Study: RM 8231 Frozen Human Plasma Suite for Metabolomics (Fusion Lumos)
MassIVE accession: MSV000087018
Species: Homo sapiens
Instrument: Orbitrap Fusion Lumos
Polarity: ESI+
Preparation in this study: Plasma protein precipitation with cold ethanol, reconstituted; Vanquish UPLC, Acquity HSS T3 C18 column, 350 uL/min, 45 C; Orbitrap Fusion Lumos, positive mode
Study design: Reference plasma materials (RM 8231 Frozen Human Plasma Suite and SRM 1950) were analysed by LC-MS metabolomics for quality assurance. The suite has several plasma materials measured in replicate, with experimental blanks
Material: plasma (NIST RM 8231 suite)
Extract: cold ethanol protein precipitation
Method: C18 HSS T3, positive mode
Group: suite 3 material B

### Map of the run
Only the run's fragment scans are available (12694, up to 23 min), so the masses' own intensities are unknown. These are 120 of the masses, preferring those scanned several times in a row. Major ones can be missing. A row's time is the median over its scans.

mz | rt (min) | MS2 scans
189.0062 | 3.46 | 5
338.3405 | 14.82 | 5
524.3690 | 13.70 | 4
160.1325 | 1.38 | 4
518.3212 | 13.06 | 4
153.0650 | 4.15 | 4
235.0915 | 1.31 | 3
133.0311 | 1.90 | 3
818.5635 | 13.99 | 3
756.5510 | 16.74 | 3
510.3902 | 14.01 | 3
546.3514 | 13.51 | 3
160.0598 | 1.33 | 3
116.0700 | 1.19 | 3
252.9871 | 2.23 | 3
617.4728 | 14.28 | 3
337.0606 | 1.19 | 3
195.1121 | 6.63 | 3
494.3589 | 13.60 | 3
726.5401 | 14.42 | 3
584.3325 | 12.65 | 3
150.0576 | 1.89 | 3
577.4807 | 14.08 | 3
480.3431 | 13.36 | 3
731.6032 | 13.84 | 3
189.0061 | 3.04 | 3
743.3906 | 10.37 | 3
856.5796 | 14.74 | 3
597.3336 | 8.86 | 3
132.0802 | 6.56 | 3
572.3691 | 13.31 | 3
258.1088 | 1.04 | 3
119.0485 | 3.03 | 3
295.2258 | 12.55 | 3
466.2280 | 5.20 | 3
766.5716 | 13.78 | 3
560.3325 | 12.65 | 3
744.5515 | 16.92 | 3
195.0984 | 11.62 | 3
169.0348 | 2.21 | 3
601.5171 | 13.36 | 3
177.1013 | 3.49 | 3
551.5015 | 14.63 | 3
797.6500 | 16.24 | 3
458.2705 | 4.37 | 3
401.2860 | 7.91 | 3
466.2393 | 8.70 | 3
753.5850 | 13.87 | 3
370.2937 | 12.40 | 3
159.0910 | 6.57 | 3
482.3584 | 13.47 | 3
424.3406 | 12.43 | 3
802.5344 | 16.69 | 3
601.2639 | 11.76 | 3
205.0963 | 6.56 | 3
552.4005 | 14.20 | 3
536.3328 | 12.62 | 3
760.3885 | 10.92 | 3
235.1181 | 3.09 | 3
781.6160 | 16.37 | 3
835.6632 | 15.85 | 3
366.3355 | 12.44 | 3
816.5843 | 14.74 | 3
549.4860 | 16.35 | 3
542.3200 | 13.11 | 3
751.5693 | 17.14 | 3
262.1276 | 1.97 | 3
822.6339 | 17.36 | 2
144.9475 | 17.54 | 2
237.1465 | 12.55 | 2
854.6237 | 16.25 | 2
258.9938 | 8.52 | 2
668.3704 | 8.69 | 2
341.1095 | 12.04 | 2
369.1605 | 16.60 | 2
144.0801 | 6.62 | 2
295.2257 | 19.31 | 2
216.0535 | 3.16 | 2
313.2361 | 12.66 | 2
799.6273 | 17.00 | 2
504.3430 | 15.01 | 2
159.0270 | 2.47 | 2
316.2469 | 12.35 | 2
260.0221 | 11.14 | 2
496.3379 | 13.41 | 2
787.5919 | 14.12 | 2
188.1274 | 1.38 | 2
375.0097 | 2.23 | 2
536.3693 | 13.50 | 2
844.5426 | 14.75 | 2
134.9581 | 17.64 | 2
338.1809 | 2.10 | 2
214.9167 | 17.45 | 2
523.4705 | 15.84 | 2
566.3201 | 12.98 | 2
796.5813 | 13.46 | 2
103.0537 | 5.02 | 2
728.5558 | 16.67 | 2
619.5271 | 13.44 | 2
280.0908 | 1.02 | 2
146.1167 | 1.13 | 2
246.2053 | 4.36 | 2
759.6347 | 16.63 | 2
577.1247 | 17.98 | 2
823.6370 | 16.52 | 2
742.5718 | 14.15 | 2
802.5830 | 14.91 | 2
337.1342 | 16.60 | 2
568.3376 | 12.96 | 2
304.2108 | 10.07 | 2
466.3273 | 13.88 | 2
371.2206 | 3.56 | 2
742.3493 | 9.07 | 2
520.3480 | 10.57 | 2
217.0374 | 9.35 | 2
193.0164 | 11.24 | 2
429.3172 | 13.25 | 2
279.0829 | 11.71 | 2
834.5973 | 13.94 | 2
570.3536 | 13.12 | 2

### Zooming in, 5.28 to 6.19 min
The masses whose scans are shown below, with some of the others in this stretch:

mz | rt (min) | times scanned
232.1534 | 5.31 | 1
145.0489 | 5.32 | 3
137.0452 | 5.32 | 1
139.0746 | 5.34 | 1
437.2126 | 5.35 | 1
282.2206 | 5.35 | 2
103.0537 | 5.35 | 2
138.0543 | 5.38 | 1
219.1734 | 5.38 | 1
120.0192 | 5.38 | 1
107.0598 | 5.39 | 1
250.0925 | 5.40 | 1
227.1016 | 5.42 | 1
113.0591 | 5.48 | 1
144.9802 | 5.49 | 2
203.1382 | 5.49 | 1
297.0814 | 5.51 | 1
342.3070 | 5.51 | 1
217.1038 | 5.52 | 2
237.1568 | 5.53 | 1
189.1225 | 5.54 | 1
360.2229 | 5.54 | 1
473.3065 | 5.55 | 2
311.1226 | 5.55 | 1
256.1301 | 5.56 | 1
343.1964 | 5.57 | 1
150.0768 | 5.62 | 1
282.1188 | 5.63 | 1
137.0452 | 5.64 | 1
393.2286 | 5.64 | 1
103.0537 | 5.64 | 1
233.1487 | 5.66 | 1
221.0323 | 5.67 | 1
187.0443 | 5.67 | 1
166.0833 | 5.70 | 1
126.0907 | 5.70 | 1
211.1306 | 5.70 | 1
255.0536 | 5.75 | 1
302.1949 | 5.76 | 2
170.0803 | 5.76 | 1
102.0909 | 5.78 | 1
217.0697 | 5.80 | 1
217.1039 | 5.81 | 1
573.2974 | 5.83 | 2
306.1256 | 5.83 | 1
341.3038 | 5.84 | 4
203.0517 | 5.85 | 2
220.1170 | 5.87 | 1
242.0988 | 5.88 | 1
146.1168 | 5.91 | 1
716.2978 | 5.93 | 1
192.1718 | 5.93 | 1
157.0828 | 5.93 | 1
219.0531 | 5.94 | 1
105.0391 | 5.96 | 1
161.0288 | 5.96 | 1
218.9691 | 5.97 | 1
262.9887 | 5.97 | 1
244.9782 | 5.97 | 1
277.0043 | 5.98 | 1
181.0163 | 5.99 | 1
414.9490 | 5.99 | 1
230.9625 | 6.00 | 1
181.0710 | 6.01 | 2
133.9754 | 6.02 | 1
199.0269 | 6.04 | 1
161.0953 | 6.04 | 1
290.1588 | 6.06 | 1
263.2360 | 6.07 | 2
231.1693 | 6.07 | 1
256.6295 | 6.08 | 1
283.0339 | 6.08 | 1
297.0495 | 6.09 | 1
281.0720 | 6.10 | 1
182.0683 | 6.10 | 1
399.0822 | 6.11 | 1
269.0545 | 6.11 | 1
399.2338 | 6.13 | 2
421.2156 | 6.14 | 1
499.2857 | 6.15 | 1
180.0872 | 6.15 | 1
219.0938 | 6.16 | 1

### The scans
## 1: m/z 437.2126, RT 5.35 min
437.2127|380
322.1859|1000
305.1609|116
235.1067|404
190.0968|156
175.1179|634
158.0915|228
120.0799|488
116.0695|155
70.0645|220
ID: [M+H]+ of C19H28N6O6; probably Asp-Phe-Arg, NC(N)=NCCCC(NC(=O)C(Cc1ccccc1)NC(=O)C(N)CC(=O)O)C(=O)O or a near isomer. Confidence 0.71. Class: Polypeptides.
Peak assignments:
- 70.0645 = C4H8N+
- 116.0695 = C5H10NO2+
- 120.0799 = C8H10N+
- 158.0915 = C6H12N3O2+
- 175.1179 = C6H15N4O2+
- 190.0968 = C10H12N3O+
- 235.1067 = C12H15N2O3+
- 322.1859 = C15H24N5O3+
- 437.2127 = C19H29N6O6+ precursor

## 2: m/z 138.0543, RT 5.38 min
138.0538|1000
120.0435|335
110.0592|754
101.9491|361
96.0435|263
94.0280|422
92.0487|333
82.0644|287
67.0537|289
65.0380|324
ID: [M+H-H2O]+ of C7H9NO3; a weak lead is 1-(2-hydroxyethyl)pyrrole-2-carboxylic acid, O=C(O)c1cccn1CCO or something close to it. Confidence 0.51.
Ranked candidates:
- 1-(2-hydroxyethyl)pyrrole-2-carboxylic acid, O=C(O)c1cccn1CCO as [M+H-H2O]+, p=27%
- 4,5-dihydro-1H-pyrano[3,4-b]pyrrol-7-one, O=C1OCCc2cc[nH]c21 as [M+H]+, p=3%
- other, p=70%
Peak assignments:
- 65.0380 = C5H5+
- 67.0537 = C5H7+
- 82.0644 = C5H8N+
- 92.0487 = C6H6N+
- 94.0280 = C5H4NO+
- 96.0435 = C5H6NO+
- 110.0592 = C6H8NO+
- 120.0435 = C7H6NO+
- 138.0538 = C7H8NO2+ precursor

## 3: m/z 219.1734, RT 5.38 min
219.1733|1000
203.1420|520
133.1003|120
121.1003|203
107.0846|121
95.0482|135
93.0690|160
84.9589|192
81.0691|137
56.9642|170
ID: Small ions: 133.1003 C10H13+, 121.1003 C9H13+, 107.0846 C8H11+, 95.0482 C6H7O+, 93.0690 C7H9+, 81.0691 C6H9+.

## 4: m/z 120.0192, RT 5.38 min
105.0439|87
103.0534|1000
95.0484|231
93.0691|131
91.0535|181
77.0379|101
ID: No confident match or formula.

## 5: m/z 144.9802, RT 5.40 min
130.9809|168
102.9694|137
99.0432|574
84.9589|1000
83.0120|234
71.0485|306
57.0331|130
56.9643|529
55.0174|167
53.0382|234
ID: Mass differences fit C2H2O to 102.9694, C2H4O2 to 84.9589. Small ions: 83.0120 C4H3O2+.

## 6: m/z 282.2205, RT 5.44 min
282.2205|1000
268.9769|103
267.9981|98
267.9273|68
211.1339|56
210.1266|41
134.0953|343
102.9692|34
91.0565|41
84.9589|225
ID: Composition C20H28N+; not identified further.

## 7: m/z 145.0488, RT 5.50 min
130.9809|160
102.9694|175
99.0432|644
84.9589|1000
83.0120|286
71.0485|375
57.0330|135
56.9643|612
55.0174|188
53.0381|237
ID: Composition C6H9O4+; not identified further. Confidence 0.99.
Peak assignments:
- 53.0381 = C4H5+
- 55.0174 = C3H3O+
- 57.0330 = C3H5O+
- 71.0485 = C4H7O+
- 83.0120 = C4H3O2+
- 99.0432 = C5H7O2+

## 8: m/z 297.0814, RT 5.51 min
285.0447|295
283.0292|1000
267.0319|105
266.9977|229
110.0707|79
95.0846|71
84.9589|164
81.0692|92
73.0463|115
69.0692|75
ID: Small ions: 110.0707 C5H8N3+, 95.0846 C7H11+, 81.0692 C6H9+, 69.0692 C5H9+.

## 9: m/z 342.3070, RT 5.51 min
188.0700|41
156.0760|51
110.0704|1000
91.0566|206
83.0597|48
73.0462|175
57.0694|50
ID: Composition C21H41O3+; not identified further. The selected precursor is its M+1 isotope peak.

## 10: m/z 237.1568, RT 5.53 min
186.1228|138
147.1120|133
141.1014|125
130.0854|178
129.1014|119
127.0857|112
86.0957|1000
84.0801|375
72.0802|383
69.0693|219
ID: Small ions: 147.1120 C6H15N2O2+, 141.1014 C7H13N2O+, 130.0854 C6H12NO2+, 129.1014 C6H13N2O+, 127.0857 C6H11N2O+, 86.0957 C5H12N+, 84.0801 C5H10N+, 72.0802 C4H10N+, 69.0693 C5H9+. Often a marker: 86.0957 (leucine or isoleucine immonium), 84.0801 (lysine or pipecolate immonium); isomers are possible.

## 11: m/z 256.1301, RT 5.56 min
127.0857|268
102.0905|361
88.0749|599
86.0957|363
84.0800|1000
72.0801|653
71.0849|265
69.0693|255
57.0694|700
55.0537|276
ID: Small ions: 127.0857 C6H11N2O+, 102.0905 C5H12NO+, 88.0749 C4H10NO+, 86.0957 C5H12N+, 84.0800 C5H10N+, 72.0801 C4H10N+, 71.0849 C5H11+, 69.0693 C5H9+, 57.0694 C4H9+, 55.0537 C4H7+. Often a marker: 86.0957 (leucine or isoleucine immonium), 84.0800 (lysine or pipecolate immonium); isomers are possible.

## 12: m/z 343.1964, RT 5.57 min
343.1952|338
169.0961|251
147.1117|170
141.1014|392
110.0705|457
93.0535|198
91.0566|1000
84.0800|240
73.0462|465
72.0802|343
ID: Tentative composition C15H27N4O5+. May be an in-source fragment. Confidence 0.86.
Peak assignments:
- 72.0802 = C4H10N+
- 84.0800 = C5H10N+
- 93.0535 = C3H9O3+
- 110.0705 = C5H8N3+
- 141.1014 = C7H13N2O+
- 147.1117 = C6H15N2O2+
- 169.0961 = C8H13N2O2+
- 343.1952 = C15H27N4O5+ precursor

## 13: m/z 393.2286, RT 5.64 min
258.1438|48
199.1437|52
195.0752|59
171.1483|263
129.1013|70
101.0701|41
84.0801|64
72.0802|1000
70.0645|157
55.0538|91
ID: Small ions: 171.1483 C9H19N2O+, 129.1013 C6H13N2O+, 84.0801 C5H10N+, 72.0802 C4H10N+, 70.0645 C4H8N+, 55.0538 C4H7+. Often a marker: 70.0645 (proline immonium); isomers are possible.

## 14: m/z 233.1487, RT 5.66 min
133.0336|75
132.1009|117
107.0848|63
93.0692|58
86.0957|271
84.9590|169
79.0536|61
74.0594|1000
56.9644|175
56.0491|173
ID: C10H21N2O4+; most likely C10H20N2O4 as [M+H]+. No structure assigned. Confidence 0.82. Class: Carboxylic acids and derivatives.
Ranked candidates for C10H20N2O4 [M+H]+:
- Threonylleucine, CC(C)CC(NC(=O)C(N)C(C)O)C(=O)O, p=13%
- Thr-Ile, CCC(C)C(NC(=O)C(N)C(C)O)C(=O)O, p=5%
- other, p=82%
Peak assignments:
- 56.0491 = C3H6N+
- 74.0594 = C3H8NO+
- 79.0536 = C6H7+
- 86.0957 = C5H12N+
- 93.0692 = C7H9+
- 107.0848 = C8H11+
- 132.1009 = C6H14NO2+

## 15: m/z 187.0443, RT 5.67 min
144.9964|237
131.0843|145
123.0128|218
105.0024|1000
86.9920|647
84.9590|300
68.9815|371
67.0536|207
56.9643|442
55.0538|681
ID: Mass differences fit C3H6 to 144.9964.

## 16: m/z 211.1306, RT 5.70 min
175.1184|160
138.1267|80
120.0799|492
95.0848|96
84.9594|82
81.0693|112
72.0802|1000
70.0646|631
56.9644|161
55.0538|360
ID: Small ions: 138.1267 C9H16N+, 95.0848 C7H11+, 81.0693 C6H9+, 72.0802 C4H10N+, 55.0538 C4H7+.

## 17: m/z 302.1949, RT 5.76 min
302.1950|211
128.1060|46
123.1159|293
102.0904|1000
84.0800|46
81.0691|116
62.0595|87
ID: Tentatively CC1(C)CC(OC(=O)CCC(=O)O)CC(C)(C)N1CCO (C15H27NO5, [M+H]+). Confidence 0.65.
Ranked candidates for C15H27NO5 [M+H]+:
- CC1(C)CC(OC(=O)CCC(=O)O)CC(C)(C)N1CCO, p=65%
- CC1(C)CC(O)CC(C)(C)N1CCOC(=O)CCC(=O)O, p=5%
- CCON1C(C)(C)CC(OC(=O)CCC(=O)O)CC1(C)C, p=4%
- CC(O)N1C(C)(C)CC(OC(=O)CCC(=O)O)CC1(C)C, p=3%
- other, p=23%
Peak assignments:
- 62.0595 = C2H8NO+
- 81.0691 = C6H9+
- 84.0800 = C5H10N+
- 102.0904 = C5H12NO+
- 123.1159 = C9H15+
- 128.1060 = C7H14NO+
- 302.1950 = C15H28NO5+ precursor

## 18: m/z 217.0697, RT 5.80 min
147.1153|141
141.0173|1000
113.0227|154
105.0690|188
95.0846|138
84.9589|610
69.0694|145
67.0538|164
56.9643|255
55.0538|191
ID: Small ions: 141.0173 C6H5O4+, 113.0227 C5H5O3+, 69.0694 C5H9+, 67.0538 C5H7+, 55.0538 C4H7+.

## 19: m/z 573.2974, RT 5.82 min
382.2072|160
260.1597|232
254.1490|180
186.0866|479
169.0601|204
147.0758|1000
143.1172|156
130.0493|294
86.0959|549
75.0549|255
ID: [M+H]+ of C23H40N8O9; a weak lead is CCC(C)C(NC(=O)CNC(=O)C(N)CCC(N)=O)C(=O)NC(C)C(=O)NCC(=O)NC(CCC(N)=O)C(=O)O or something close to it. Confidence 0.51. Class: Polypeptides.
Peak assignments:
- 75.0549 = C2H7N2O+
- 86.0959 = C5H12N+
- 130.0493 = C5H8NO3+
- 143.1172 = C7H15N2O+
- 147.0758 = C5H11N2O3+
- 169.0601 = C7H9N2O3+
- 186.0866 = C7H12N3O3+
- 260.1597 = C12H18N7+

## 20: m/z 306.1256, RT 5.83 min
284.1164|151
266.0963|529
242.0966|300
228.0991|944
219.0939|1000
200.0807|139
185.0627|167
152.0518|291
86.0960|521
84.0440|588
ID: Small ions: 86.0960 C5H12N+, 84.0440 C4H6NO+. Often a marker: 86.0960 (leucine or isoleucine immonium), 84.0440 (glutamate or glutamine fragment); isomers are possible.

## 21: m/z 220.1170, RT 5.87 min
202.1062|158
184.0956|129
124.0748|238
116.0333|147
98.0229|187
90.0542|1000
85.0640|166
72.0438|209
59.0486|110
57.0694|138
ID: Level 2: pantothenic acid | C9H17NO5 | [M+H]+ | CC(C)(CO)C(O)C(=O)NCCC(=O)O No standard was run, so an isomer is possible.
Peak assignments:
- 57.0694 = C4H9+
- 59.0486 = C3H7O+
- 72.0438 = C3H6NO+
- 85.0640 = C5H9O+
- 90.0542 = C3H8NO2+
- 98.0229 = C4H4NO2+
- 116.0333 = C4H6NO3+
- 124.0748 = C7H10NO+
- 184.0956 = C9H14NO3+
- 202.1062 = C9H16NO4+

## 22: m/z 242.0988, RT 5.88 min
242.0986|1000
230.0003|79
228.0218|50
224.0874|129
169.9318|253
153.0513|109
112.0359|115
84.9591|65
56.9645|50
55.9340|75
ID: Appears at about the same time as scan 21, and together they fit one molecule, C9H17NO5, as [M+H]+ there and [M+Na]+ here. [M+Na]+ of C9H17NO5, probably pantothenic acid, CC(C)(CO)C(O)C(=O)NCCC(=O)O.

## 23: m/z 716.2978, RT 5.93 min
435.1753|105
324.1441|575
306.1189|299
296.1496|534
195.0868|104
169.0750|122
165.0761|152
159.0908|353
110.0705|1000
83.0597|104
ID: [M+H]+ of C31H41N9O11; a weak lead is CC(NC(=O)C(CO)NC(=O)C(CCC(=O)O)NC(=O)C(Cc1c[nH]c2ccccc12)NC(=O)C(N)Cc1cnc[nH]1)C(=O)NC(CO)C(=O)O or something close to it. Confidence 0.52. Class: Polypeptides.
Ranked candidates for C31H41N9O11 [M+H]+:
- CC(NC(=O)C(CO)NC(=O)C(CCC(=O)O)NC(=O)C(Cc1c[nH]c2ccccc12)NC(=O)C(N)Cc1cnc[nH]1)C(=O)NC(CO)C(=O)O, p=18%
- other, p=82%
Peak assignments:
- 83.0597 = C4H7N2+
- 110.0705 = C5H8N3+
- 159.0908 = C10H11N2+
- 165.0761 = C7H9N4O+
- 169.0750 = C11H9N2+
- 195.0868 = C8H11N4O2+
- 296.1496 = C18H20N2O2+•
- 306.1189 = C14H12N9+

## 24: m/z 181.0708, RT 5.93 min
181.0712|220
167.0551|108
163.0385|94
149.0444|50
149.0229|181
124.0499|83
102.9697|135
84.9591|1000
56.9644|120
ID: Tentative composition C7H9N4O2+. A better scan would help confirm this. Some main peaks are unassigned, so the spectrum may be mixed.

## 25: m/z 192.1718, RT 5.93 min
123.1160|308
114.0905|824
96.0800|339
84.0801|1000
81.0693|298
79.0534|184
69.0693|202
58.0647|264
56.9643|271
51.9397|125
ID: Small ions: 123.1160 C9H15+, 84.0801 C5H10N+, 69.0693 C5H9+, 58.0647 C3H8N+. Often a marker: 84.0801 (lysine or pipecolate immonium); isomers are possible.

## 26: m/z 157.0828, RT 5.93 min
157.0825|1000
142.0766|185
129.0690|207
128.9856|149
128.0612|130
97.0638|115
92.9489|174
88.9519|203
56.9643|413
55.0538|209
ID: Tentative composition C6H14NaO3+. Some main peaks are unassigned, so the spectrum may be mixed.

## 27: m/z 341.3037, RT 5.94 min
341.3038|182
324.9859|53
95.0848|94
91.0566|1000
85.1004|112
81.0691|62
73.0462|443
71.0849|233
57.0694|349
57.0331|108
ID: Composition C21H41O3+; not identified further. A better scan would help confirm this. Some main peaks are unassigned, so the spectrum may be mixed.

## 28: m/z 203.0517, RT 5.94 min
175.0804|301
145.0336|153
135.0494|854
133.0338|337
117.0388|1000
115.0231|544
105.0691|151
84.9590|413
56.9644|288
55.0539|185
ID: Tentative composition C6H12NaO6+. The call may need more than this one scan. Some main peaks are unassigned, so the spectrum may be mixed.

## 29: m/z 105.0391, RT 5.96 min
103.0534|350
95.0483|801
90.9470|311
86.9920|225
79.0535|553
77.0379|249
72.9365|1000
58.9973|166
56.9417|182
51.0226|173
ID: Mass differences fit C2H6O to 58.9973.

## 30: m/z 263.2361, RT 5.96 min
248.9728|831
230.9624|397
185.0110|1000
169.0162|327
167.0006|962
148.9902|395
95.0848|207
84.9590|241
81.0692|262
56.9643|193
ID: Composition C18H31O+; not identified further. A better scan would help confirm this. Some main peaks are unassigned, so the spectrum may be mixed.

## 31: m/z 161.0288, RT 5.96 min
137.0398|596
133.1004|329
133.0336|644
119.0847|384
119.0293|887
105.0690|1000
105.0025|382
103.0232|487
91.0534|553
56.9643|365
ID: Mass differences fit CO to 133.0336.

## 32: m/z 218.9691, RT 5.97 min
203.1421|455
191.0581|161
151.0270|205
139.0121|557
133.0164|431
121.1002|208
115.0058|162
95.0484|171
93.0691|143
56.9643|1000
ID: Mass differences fit SO3 to 139.0121.

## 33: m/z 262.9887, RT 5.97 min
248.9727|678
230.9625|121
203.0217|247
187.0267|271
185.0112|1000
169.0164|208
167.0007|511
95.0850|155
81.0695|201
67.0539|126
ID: Mass differences fit CH4O to 230.9625. Formula candidates: C5H13O6P2S+ 0.08.

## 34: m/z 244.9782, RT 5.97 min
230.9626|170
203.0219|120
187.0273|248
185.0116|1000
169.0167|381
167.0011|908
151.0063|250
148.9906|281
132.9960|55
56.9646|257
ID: Reads as calcium adduct ion (CaC7H9O5S+). Confidence 0.64.

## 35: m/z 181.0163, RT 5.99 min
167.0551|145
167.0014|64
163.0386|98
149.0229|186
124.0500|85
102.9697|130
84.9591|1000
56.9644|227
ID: Reads as calcium adduct ion (CaC7H9O3+). Confidence 0.84.

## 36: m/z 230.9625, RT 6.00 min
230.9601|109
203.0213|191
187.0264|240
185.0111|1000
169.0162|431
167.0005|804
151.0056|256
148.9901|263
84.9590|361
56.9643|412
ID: Reads as calcium adduct ion (CaC6H7O5S+). Confidence 0.51.

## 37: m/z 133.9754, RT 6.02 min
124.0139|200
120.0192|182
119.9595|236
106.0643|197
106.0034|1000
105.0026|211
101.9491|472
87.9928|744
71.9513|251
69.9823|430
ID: Mass differences fit CH4O to 101.9491.

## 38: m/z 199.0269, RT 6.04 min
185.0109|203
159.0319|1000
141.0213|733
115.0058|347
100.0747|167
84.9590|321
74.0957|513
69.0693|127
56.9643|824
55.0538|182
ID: Reads as calcium adduct ion (CaC7H11O4+). Confidence 0.63.

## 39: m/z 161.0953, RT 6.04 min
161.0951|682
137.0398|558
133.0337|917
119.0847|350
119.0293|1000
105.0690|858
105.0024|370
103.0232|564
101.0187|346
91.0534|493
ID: Composition C11H13O+; not identified further. A better scan would help confirm this. Some main peaks are unassigned, so the spectrum may be mixed.

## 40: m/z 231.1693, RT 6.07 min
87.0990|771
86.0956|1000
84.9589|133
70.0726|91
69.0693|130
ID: [M+H]+ of C11H22N2O3; a weak lead is H-Ile-Val-OH, CCC(C)C(N)C(=O)NC(C(=O)O)C(C)C or something close to it. Confidence 0.50.
Ranked candidates for C11H22N2O3 [M+H]+:
- H-Ile-Val-OH, CCC(C)C(N)C(=O)NC(C(=O)O)C(C)C, p=10%
- other, p=90%
Peak assignments:
- 69.0693 = C5H9+
- 86.0956 = C5H12N+

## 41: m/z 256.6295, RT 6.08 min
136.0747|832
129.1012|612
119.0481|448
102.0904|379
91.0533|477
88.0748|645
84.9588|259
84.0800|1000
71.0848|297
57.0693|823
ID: No confident match or formula.

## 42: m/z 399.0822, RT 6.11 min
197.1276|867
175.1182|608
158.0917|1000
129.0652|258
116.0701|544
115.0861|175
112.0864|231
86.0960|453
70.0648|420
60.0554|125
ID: Small ions: 158.0917 C6H12N3O2+, 129.0652 C5H9N2O2+, 116.0701 C5H10NO2+, 115.0861 C5H11N2O+, 112.0864 C5H10N3+, 86.0960 C5H12N+, 70.0648 C4H8N+. Often a marker: 86.0960 (leucine or isoleucine immonium), 70.0648 (proline immonium); isomers are possible.

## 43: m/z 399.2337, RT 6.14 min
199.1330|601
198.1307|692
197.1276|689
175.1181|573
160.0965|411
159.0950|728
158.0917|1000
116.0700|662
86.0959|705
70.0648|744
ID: [M+H]+ of C17H30N6O5; a weak lead is Pyroglutamylisoleucylarginine, CCC(C)C(NC(=O)C1CCC(=O)N1)C(=O)NC(CCCN=C(N)N)C(=O)O or something close to it. Confidence 0.58.
Ranked candidates for C17H30N6O5 [M+H]+:
- Pyroglutamylisoleucylarginine, CCC(C)C(NC(=O)C1CCC(=O)N1)C(=O)NC(CCCN=C(N)N)C(=O)O, p=11%
- CC(C)CC(NC(=O)C1CCC(=O)N1)C(=O)NC(CCCN=C(N)N)C(=O)O, p=6%
- other, p=83%
Peak assignments:
- 70.0648 = C4H8N+
- 86.0959 = C5H12N+
- 116.0700 = C5H10NO2+
- 158.0917 = C6H12N3O2+
- 160.0965 = C7H14NO3+
- 175.1181 = C6H15N4O2+
- 197.1276 = C10H17N2O2+

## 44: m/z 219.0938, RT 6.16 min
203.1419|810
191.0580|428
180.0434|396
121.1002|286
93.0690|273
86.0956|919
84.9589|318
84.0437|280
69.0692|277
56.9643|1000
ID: Small ions: 93.0690 C7H9+.

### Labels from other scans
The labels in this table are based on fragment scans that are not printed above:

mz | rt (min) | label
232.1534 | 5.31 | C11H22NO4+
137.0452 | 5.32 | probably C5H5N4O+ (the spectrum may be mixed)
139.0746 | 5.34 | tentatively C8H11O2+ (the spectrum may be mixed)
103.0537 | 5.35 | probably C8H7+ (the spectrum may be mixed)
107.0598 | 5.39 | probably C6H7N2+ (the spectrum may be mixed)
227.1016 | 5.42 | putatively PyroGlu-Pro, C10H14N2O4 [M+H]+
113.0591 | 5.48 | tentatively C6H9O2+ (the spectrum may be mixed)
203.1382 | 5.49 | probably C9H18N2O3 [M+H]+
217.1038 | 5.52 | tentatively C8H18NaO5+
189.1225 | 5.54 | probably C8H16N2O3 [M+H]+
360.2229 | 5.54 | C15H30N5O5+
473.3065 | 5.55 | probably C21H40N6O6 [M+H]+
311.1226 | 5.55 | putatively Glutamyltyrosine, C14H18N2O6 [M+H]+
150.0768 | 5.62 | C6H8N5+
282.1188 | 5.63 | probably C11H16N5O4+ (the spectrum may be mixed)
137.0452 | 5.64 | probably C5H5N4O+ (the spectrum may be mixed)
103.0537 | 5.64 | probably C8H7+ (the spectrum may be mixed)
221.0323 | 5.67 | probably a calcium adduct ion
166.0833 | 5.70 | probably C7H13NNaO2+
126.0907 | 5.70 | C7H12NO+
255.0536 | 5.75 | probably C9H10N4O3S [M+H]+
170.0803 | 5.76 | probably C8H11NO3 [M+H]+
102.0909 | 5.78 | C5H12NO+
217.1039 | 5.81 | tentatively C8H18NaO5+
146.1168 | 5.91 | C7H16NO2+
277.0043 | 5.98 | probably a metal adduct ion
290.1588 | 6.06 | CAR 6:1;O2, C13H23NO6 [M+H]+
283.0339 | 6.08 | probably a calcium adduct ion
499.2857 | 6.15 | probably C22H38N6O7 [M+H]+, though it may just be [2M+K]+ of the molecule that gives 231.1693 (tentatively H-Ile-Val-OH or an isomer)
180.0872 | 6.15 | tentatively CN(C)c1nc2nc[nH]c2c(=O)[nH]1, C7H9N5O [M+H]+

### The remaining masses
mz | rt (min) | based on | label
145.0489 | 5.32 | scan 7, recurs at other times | C6H9O4+ (perhaps background, or a peak's tail)
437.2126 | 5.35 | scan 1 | likely Asp-Phe-Arg or an isomer, C19H28N6O6 [M+H]+
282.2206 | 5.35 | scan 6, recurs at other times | probably C20H28N+ (perhaps background, or a peak's tail)
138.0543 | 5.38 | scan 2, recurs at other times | tentatively 1-(2-hydroxyethyl)pyrrole-2-carboxylic acid or an isomer, C7H9NO3 [M+H-H2O]+ (perhaps background, or a peak's tail)
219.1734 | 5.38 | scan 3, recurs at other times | unassigned (perhaps background, or a peak's tail)
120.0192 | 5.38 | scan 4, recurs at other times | unassigned (perhaps background, or a peak's tail)
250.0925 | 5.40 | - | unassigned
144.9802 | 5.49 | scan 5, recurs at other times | unassigned (perhaps background, or a peak's tail)
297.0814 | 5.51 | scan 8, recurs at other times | unassigned (perhaps background, or a peak's tail)
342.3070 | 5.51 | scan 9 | perhaps an isotope peak of C21H41O3+
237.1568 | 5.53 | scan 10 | unassigned
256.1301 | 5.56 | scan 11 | unassigned
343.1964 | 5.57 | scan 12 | tentatively C15H27N4O5+
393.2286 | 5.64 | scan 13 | unassigned
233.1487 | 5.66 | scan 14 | probably C10H20N2O4 [M+H]+
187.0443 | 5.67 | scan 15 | unassigned
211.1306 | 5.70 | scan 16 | unassigned
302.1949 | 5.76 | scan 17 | tentatively CC1(C)CC(OC(=O)CCC(=O)O)CC(C)(C)N1CCO, C15H27NO5 [M+H]+, usually a lab contaminant
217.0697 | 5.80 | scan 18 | unassigned
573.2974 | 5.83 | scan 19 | tentatively CCC(C)C(NC(=O)CNC(=O)C(N)CCC(N)=O)C(=O)NC(C)C(=O)NCC(=O)NC(CCC(N)=O)C(=O)O or an isomer, C23H40N8O9 [M+H]+
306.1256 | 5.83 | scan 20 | unassigned
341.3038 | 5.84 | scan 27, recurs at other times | probably C21H41O3+ (the spectrum may be mixed) (perhaps background, or a peak's tail)
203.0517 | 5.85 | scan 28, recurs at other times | tentatively C6H12NaO6+ (the spectrum may be mixed) (perhaps background, or a peak's tail)
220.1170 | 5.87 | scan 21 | putatively pantothenic acid, C9H17NO5 [M+H]+
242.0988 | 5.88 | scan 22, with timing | probably [M+Na]+ of the molecule that gives 220.1170 (putatively pantothenic acid)
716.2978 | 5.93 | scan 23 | tentatively CC(NC(=O)C(CO)NC(=O)C(CCC(=O)O)NC(=O)C(Cc1c[nH]c2ccccc12)NC(=O)C(N)Cc1cnc[nH]1)C(=O)NC(CO)C(=O)O or an isomer, C31H41N9O11 [M+H]+
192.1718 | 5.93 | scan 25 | unassigned
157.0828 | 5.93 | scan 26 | tentatively C6H14NaO3+ (the spectrum may be mixed)
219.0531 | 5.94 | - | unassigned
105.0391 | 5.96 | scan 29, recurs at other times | unassigned (perhaps background, or a peak's tail)
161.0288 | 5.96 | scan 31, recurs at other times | unassigned (perhaps background, or a peak's tail)
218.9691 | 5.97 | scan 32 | unassigned
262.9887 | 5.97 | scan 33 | unassigned
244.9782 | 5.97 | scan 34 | probably a calcium adduct ion
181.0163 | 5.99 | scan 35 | probably a calcium adduct ion
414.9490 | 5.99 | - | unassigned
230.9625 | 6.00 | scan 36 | probably a calcium adduct ion
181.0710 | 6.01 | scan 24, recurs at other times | tentatively C7H9N4O2+ (the spectrum may be mixed) (perhaps background, or a peak's tail)
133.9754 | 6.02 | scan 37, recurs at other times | unassigned (perhaps background, or a peak's tail)
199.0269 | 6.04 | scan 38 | probably a calcium adduct ion
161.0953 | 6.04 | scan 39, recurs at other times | probably C11H13O+ (the spectrum may be mixed) (perhaps background, or a peak's tail)
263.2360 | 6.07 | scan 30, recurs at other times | probably C18H31O+ (the spectrum may be mixed) (perhaps background, or a peak's tail)
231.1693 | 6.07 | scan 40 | tentatively H-Ile-Val-OH or an isomer, C11H22N2O3 [M+H]+
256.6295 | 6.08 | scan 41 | unassigned
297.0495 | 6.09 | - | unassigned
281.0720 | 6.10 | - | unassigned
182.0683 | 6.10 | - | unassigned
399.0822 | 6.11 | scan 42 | unassigned
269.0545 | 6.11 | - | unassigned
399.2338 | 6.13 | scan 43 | tentatively Pyroglutamylisoleucylarginine or an isomer, C17H30N6O5 [M+H]+
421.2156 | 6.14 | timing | probably [M+Na]+ of the molecule that gives 399.2338 (tentatively Pyroglutamylisoleucylarginine or an isomer)
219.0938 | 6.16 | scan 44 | unassigned

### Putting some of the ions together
- At 5.87 min, 2 masses probably come from one molecule, putatively pantothenic acid (C9H17NO5): 220.1170 [M+H]+ and 242.0988 [M+Na]+.
- At 6.13 min, 2 masses probably come from one molecule, tentatively Pyroglutamylisoleucylarginine or an isomer (C17H30N6O5): 399.2338 [M+H]+ and 421.2156 [M+Na]+.